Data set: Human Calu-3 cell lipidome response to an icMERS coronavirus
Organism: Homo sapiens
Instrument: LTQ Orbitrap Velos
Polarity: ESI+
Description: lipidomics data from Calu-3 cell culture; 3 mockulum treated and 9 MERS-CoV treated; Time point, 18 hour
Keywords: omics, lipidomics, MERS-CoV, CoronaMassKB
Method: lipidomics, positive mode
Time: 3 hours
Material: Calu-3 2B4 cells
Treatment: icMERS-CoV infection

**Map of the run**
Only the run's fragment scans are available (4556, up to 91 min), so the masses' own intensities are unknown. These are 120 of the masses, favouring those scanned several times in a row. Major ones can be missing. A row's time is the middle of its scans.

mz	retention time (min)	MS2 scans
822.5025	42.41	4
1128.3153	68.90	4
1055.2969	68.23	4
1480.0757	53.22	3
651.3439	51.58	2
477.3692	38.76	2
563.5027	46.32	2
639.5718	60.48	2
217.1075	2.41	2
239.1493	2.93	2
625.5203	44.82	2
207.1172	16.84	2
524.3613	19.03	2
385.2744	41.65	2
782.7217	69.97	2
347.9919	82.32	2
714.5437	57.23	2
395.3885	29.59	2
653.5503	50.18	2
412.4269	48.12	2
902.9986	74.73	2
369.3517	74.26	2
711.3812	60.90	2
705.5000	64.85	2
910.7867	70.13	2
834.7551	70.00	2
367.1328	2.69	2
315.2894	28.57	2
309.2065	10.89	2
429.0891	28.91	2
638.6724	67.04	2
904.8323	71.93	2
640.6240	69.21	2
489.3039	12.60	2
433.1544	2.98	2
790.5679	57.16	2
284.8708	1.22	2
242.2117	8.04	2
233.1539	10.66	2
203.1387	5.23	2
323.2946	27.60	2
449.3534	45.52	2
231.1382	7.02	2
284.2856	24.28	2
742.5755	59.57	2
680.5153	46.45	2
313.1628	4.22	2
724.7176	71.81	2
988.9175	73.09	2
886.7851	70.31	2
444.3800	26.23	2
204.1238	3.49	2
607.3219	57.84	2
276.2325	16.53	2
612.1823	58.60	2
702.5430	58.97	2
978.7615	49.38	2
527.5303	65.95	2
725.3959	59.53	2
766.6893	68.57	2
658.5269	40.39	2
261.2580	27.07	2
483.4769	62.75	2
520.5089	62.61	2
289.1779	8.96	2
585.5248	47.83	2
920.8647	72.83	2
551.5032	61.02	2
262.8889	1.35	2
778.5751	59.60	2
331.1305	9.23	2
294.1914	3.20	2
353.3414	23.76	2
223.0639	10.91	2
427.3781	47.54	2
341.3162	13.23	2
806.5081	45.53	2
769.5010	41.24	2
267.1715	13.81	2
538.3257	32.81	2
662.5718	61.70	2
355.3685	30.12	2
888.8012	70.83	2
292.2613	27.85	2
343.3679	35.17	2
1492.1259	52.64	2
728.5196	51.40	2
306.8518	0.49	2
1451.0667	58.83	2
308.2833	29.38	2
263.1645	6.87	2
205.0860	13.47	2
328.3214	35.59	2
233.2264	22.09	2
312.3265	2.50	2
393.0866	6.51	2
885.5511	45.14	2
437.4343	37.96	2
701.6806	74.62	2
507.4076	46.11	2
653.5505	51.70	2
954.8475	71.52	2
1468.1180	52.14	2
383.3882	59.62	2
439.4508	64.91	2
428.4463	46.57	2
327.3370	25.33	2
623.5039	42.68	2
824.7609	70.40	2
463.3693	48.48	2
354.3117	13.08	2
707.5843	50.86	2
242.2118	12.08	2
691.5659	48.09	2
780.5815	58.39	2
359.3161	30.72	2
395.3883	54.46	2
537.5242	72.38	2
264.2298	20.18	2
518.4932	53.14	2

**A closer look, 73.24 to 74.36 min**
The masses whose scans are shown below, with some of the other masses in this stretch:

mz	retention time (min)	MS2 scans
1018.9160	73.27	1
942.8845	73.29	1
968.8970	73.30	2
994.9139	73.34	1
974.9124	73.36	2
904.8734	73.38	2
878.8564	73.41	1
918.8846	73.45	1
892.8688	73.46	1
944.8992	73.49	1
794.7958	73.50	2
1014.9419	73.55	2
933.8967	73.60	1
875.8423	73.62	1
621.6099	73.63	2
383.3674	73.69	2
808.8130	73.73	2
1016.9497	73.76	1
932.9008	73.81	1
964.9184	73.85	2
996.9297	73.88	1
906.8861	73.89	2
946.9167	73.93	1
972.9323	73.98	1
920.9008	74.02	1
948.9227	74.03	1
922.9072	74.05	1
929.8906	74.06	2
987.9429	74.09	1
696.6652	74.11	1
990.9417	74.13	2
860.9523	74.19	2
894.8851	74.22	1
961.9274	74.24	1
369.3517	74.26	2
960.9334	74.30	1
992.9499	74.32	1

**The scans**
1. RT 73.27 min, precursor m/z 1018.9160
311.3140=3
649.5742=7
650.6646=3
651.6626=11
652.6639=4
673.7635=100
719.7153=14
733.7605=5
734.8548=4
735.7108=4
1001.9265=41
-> Tentative composition C67H120NO5+. A better scan would help confirm this.

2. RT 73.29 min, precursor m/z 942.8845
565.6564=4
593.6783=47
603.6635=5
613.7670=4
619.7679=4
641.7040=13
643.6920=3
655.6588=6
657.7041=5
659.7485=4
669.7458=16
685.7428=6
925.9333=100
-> Tentative composition C61H116NO5+. A better scan would help confirm this. Much of the strong signal is not assigned to this ion.

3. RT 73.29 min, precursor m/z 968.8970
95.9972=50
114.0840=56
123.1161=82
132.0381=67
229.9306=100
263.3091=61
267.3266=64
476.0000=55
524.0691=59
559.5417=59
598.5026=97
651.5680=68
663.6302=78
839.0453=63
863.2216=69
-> Tentative composition C63H118NO5+. A better scan would help confirm this.

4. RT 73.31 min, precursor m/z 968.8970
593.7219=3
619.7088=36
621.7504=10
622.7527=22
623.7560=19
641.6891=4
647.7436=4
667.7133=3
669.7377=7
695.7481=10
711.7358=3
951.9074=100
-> Tentative composition C63H118NO5+. A better scan would help confirm this. Much of the strong signal is not assigned to this ion.

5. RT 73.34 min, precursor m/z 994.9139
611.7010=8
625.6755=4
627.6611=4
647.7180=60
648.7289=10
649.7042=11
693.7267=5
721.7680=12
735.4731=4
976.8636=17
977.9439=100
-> Tentative composition C65H120NO5+. This ion alone may not settle the call.

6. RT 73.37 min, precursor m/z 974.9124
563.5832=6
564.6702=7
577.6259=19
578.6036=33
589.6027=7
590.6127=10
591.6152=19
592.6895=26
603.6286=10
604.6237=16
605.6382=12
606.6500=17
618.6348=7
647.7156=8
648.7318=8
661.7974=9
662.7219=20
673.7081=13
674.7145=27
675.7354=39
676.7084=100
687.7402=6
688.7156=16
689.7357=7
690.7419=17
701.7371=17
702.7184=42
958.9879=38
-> Tentative composition C62H120NO6+.

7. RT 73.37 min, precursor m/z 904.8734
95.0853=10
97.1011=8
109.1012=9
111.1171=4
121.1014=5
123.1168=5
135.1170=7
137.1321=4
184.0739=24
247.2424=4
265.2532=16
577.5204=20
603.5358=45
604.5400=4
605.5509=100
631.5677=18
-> Tentative composition C58H114NO5+. A better scan would help confirm this. Estimated probability 0.70.
Annotated peaks: m/z 605.5509 C39H73O4+; m/z 577.5204 C37H69O4+; m/z 265.2532 C18H33O+; m/z 135.1170 C10H15+; m/z 123.1168 C9H15+; m/z 121.1014 C9H13+; m/z 111.1171 C8H15+; m/z 109.1012 C8H13+; m/z 97.1011 C7H13+; m/z 95.0853 C7H11+

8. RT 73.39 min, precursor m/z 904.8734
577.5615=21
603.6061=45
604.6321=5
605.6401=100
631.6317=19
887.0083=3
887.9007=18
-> Tentative composition C58H114NO5+. A better scan would help confirm this.

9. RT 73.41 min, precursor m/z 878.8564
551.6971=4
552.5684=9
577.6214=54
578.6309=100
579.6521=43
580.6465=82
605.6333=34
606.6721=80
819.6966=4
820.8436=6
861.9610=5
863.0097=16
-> Tentative composition C56H112NO5+. A better scan would help confirm this.

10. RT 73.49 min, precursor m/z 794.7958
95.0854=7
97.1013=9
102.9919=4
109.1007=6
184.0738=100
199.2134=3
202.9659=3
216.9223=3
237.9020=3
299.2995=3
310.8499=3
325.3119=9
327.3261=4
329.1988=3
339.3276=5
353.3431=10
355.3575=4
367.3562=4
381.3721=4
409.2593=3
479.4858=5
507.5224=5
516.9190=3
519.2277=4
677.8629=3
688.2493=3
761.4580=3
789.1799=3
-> Low-mass fragments fit 109.1007 C8H13+, 97.1013 C7H13+, 95.0854 C7H11+.

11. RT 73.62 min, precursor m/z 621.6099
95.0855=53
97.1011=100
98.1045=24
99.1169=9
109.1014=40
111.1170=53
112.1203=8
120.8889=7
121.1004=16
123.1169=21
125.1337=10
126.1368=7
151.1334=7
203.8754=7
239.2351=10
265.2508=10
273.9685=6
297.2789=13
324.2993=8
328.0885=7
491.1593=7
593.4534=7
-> Low-mass fragments fit 123.1169 C9H15+, 111.1170 C8H15+, 109.1014 C8H13+, 99.1169 C7H15+, 97.1011 C7H13+, 95.0855 C7H11+. Tentative formulas, best first: C43H77N2+ 0.11.

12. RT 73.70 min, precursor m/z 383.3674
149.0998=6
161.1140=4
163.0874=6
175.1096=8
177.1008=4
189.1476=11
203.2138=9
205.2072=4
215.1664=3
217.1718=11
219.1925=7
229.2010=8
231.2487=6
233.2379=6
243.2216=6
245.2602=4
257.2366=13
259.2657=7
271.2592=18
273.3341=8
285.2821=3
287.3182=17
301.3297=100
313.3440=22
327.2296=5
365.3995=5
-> The ion is C28H47+. A better scan would help confirm this. Much of the strong signal is not assigned to this ion.

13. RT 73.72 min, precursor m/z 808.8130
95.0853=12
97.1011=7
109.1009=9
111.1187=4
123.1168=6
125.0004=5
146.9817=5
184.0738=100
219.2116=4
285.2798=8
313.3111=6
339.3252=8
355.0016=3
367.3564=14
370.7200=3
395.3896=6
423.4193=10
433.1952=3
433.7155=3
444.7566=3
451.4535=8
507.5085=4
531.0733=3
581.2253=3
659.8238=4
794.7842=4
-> Low-mass fragments fit 123.1168 C9H15+, 109.1009 C8H13+, 97.1011 C7H13+, 95.0853 C7H11+.

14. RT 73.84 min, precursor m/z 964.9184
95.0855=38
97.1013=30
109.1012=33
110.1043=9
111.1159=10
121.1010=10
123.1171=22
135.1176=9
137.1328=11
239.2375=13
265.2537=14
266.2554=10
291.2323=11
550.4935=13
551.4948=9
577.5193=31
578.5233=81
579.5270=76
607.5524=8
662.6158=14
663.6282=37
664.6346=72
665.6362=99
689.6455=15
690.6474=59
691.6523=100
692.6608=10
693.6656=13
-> Low-mass fragments fit 137.1328 C10H17+, 135.1176 C10H15+, 123.1171 C9H15+, 121.1010 C9H13+, 109.1012 C8H13+, 97.1013 C7H13+, 95.0855 C7H11+.

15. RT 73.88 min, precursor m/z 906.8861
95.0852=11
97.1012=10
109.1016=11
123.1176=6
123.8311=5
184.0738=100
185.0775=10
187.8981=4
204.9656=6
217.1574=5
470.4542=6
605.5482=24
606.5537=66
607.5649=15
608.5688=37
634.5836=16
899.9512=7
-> Low-mass fragments fit 123.1176 C9H15+, 109.1016 C8H13+, 97.1012 C7H13+, 95.0852 C7H11+.

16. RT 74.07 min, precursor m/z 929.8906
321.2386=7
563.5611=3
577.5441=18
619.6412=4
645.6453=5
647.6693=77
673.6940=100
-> Tentative composition C61H117O5+. A better scan would help confirm this. Much of the strong signal is not assigned to this ion.

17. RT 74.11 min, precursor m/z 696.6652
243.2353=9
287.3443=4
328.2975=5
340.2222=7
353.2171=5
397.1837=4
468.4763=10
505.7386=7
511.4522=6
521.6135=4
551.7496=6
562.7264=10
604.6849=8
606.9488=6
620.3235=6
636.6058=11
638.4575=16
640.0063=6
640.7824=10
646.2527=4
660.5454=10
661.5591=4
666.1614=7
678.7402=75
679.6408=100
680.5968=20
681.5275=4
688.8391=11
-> Tentatively SE 29:1/18:1, CCCCCCCCC=CCCCCCCCC(=O)OC1CCC2(C)C(=CCC3C2CCC2(C)C(C(C)CCC(CC)C(C)C)CCC32)C1 or a related isomer (C47H82O2, [M+NH4]+).

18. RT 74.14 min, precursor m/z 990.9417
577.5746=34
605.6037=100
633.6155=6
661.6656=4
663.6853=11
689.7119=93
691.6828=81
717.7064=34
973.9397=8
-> Tentative composition C63H124NO6+. A better scan would help confirm this.

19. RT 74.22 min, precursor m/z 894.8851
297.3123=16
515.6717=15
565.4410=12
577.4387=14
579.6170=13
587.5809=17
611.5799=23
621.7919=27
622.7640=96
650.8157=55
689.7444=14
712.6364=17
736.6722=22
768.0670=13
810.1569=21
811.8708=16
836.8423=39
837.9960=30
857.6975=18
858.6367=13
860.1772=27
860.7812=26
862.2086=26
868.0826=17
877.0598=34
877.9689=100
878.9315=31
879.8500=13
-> Tentative composition C57H116NO5+. A better scan would help confirm this.

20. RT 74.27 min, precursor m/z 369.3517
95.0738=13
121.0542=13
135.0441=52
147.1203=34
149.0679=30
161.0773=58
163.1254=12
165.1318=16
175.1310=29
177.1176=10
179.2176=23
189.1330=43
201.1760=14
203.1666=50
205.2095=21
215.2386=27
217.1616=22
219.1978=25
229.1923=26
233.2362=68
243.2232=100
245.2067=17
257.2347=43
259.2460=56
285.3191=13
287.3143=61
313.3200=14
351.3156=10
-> The ion is C27H45+. A better scan would help confirm this. Much of the strong signal is not assigned to this ion.

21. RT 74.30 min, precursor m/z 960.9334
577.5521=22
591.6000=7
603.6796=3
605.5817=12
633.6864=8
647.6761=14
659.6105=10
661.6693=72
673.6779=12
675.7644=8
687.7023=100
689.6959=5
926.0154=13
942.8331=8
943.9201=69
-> Tentative composition C62H122NO5+.

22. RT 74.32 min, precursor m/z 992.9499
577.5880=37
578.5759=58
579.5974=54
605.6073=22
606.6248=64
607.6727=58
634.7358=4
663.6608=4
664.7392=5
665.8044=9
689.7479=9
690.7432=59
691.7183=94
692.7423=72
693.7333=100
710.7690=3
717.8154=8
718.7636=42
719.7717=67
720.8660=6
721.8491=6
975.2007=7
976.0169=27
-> Tentative composition C63H124NO6+. The selected precursor is its M+2 isotope peak.

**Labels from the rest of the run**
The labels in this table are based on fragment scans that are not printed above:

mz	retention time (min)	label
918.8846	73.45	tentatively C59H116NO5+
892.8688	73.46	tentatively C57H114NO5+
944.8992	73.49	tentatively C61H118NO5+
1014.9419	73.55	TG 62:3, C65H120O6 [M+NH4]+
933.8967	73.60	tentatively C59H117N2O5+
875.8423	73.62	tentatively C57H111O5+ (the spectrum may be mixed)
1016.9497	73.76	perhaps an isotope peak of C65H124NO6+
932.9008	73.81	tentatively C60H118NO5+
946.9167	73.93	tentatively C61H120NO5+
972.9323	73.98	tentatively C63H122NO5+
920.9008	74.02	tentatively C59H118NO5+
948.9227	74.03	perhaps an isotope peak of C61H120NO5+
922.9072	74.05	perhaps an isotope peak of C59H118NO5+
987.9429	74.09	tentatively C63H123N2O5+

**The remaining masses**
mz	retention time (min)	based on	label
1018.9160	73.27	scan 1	tentatively C67H120NO5+
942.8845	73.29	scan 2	tentatively C61H116NO5+ (the spectrum may be mixed)
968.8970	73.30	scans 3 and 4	tentatively C63H118NO5+
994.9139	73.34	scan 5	tentatively C65H120NO5+
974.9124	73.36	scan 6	tentatively C62H120NO6+
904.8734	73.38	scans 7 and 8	tentatively C58H114NO5+
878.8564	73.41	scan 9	tentatively C56H112NO5+
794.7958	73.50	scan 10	unknown
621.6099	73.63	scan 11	unknown
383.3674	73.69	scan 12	probably C28H47+ (the spectrum may be mixed)
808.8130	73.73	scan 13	unknown
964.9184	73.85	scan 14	unknown
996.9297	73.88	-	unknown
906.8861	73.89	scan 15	unknown
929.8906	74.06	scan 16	tentatively C61H117O5+ (the spectrum may be mixed)
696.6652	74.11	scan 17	tentatively SE 29:1/18:1 or an isomer, C47H82O2 [M+NH4]+
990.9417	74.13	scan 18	tentatively C63H124NO6+
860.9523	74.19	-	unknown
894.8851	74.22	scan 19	tentatively C57H116NO5+
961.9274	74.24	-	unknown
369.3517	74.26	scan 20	probably C27H45+ (the spectrum may be mixed)
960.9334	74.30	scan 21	tentatively C62H122NO5+
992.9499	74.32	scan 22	perhaps an isotope peak of C63H124NO6+